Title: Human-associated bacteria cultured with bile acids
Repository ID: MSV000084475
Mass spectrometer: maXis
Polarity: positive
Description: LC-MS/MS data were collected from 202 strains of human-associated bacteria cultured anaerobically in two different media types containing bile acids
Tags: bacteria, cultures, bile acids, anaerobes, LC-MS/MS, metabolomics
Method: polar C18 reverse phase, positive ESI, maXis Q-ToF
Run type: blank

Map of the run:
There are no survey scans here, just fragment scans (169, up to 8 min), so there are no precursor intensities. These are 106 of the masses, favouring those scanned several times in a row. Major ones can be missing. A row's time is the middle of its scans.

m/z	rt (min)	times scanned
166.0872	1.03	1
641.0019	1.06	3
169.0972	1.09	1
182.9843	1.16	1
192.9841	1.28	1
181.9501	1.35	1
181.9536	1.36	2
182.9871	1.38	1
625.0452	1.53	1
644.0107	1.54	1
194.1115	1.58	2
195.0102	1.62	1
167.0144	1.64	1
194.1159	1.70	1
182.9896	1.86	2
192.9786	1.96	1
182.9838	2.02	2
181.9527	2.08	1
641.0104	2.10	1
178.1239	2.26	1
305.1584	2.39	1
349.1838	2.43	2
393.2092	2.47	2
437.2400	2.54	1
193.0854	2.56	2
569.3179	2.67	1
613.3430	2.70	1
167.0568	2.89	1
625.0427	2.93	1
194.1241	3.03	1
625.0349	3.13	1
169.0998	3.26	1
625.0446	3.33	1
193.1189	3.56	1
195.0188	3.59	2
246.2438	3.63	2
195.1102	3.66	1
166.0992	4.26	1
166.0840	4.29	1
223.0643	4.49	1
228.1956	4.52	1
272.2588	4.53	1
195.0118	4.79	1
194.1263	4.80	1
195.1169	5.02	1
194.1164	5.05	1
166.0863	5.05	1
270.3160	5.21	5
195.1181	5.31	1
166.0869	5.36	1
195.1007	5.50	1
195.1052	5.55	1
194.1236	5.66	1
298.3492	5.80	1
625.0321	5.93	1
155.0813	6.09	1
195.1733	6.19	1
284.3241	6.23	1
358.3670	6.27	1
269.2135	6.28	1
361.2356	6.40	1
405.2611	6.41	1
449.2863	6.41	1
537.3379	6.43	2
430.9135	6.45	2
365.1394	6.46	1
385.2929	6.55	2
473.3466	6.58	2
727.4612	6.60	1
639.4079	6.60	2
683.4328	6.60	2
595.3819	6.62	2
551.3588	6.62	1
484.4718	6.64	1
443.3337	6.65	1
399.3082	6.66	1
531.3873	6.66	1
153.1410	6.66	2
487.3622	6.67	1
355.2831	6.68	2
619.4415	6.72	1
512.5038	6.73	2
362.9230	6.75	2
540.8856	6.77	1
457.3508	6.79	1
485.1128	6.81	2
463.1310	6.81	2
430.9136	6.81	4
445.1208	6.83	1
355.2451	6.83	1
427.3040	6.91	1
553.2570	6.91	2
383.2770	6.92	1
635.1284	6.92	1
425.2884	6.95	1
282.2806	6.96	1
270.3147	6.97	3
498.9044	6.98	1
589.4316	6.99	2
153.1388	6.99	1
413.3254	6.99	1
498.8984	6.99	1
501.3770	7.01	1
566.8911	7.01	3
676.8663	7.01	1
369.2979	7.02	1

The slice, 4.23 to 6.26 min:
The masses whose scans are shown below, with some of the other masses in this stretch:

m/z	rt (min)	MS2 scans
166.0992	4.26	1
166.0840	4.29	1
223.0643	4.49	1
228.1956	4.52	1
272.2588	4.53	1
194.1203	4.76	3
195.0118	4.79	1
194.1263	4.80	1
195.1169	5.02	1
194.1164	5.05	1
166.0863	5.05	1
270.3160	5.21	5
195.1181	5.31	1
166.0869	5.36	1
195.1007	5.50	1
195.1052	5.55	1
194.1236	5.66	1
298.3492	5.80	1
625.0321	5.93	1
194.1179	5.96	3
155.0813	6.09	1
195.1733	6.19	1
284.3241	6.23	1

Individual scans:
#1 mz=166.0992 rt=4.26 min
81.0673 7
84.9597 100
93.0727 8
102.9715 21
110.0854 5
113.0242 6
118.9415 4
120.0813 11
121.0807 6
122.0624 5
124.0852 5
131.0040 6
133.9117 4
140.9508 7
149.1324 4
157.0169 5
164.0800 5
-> Small ions: 120.0813 C8H10N+.

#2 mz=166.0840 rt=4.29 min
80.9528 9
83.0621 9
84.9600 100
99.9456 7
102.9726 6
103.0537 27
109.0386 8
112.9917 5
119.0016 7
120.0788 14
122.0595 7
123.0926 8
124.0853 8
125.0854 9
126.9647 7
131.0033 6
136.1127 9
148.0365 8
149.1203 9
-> Neutral losses: CH2O2 to 120.0788. Small ions: 103.0537 C8H7+.

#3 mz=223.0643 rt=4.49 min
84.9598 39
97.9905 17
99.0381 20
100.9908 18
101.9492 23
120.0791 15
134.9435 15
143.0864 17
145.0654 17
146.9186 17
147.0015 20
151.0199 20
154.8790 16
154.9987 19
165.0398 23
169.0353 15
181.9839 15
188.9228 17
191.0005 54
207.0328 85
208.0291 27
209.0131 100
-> Small ions: 143.0864 C11H11+.

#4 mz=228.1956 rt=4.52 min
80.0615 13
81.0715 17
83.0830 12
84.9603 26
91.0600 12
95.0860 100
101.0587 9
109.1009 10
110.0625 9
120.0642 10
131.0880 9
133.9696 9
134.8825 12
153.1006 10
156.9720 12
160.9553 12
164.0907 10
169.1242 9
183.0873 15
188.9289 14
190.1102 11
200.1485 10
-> Ion formula C13H26NO2+; adduct and structure open. Some main peaks are unassigned, so the spectrum may be mixed.

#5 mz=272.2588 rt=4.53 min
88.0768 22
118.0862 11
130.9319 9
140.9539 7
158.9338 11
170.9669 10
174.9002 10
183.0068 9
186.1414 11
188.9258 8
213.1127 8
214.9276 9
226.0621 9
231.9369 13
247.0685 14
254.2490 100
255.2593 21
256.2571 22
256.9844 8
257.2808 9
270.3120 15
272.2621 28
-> Ion formula C16H34NO2+; adduct and structure open.

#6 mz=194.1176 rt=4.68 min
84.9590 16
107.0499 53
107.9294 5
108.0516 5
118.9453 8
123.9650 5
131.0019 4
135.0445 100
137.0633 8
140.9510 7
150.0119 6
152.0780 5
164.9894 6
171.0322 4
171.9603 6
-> Ion formula C11H16NO2+; adduct and structure open. A better scan would help confirm this.
Assigned peaks:
- 107.0499 C7H7O+ (loss of C4H9NO)
- 135.0445 C8H7O2+ (loss of C3H9N)

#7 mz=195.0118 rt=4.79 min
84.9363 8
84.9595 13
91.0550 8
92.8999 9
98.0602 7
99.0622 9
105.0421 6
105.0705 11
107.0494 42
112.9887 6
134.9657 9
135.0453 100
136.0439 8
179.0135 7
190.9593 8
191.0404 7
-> Small ions: 107.0494 C7H7O+, 91.0550 C7H7+.

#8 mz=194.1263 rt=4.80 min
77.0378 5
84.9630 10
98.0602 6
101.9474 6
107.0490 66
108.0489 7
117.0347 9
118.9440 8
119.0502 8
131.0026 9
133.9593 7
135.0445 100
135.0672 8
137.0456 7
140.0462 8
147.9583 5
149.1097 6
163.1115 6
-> Small ions: 98.0602 C5H8NO+, 77.0378 C6H5+.

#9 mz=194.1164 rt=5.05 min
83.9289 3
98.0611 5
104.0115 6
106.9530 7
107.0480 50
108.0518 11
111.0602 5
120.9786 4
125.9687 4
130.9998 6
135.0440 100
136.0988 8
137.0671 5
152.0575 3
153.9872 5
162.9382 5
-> Ion formula C11H16NO2+; adduct and structure open. A better scan would help confirm this.
Assigned peaks:
- 135.0440 C8H7O2+ (loss of C3H9N)
Chance of each structure for C11H16NO2 [M]+:
- 0.24 (4-carboxyphenyl)methyl-trimethylazanium, C[N+](C)(C)Cc1ccc(C(=O)O)cc1
- 0.76 something else

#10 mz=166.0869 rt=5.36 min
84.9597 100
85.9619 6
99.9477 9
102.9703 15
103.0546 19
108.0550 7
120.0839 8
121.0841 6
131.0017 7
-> Ion formula C9H12NO2+; adduct and structure open. A better scan would help confirm this. Some main peaks are unassigned, so the spectrum may be mixed.

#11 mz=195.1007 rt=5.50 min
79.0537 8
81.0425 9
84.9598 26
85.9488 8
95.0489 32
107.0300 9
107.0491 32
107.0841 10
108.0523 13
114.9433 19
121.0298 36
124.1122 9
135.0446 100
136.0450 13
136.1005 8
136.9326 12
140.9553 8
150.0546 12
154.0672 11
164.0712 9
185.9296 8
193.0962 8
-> C11H15O3+; most likely C11H14O3 as [M+H]+. No structure assigned. A better scan would help confirm this.
Assigned peaks:
- 79.0537 C6H7+
- 95.0489 C6H7O+
- 107.0491 C7H7O+ (loss of C4H8O2)
- 135.0446 C8H7O2+ (loss of C3H8O)

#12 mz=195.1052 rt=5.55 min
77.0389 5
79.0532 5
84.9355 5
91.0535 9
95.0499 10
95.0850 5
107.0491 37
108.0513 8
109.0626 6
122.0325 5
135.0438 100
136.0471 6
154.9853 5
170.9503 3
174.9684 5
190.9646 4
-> No confident match or formula.

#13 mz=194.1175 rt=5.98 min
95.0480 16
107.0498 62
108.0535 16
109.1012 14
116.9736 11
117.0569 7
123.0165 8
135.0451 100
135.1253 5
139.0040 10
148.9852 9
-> Ion formula C11H16NO2+; adduct and structure open. A better scan would help confirm this.

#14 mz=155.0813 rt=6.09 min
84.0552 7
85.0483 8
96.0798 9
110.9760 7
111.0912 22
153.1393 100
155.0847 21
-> Ion formula probably C7H11N2O2+. A better scan would help confirm this. Some main peaks are unassigned, so the spectrum may be mixed.

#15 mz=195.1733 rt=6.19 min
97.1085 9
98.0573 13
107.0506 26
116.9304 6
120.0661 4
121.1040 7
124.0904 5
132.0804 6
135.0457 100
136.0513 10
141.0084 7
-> Ion formula C13H23O+; adduct and structure open. A better scan would help confirm this. Some main peaks are unassigned, so the spectrum may be mixed.

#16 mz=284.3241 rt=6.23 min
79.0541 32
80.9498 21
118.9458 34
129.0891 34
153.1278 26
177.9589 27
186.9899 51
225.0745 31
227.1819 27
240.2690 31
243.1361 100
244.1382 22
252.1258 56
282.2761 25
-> Small ions: 79.0541 C6H7+.

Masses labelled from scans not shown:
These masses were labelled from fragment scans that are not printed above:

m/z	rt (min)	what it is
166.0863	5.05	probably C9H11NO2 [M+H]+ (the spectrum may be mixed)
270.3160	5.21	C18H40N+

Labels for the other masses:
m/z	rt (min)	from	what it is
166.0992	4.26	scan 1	unknown
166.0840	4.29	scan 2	unknown
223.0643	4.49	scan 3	unknown
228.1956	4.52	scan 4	probably C13H26NO2+ (the spectrum may be mixed)
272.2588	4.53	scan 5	probably C16H34NO2+
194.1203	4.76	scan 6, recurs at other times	probably C11H16NO2+ (perhaps background, or a peak's tail)
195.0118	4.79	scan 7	unknown
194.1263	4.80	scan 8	unknown
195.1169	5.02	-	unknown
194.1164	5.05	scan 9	probably C11H16NO2+
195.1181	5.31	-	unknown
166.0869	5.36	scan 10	probably C9H12NO2+ (the spectrum may be mixed)
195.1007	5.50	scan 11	probably C11H14O3 [M+H]+
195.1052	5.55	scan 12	unknown
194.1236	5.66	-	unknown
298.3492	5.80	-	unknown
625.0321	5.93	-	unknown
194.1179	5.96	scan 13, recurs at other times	probably C11H16NO2+ (perhaps background, or a peak's tail)
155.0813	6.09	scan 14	tentatively C7H11N2O2+ (the spectrum may be mixed)
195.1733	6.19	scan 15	probably C13H23O+ (the spectrum may be mixed)
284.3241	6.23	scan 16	unknown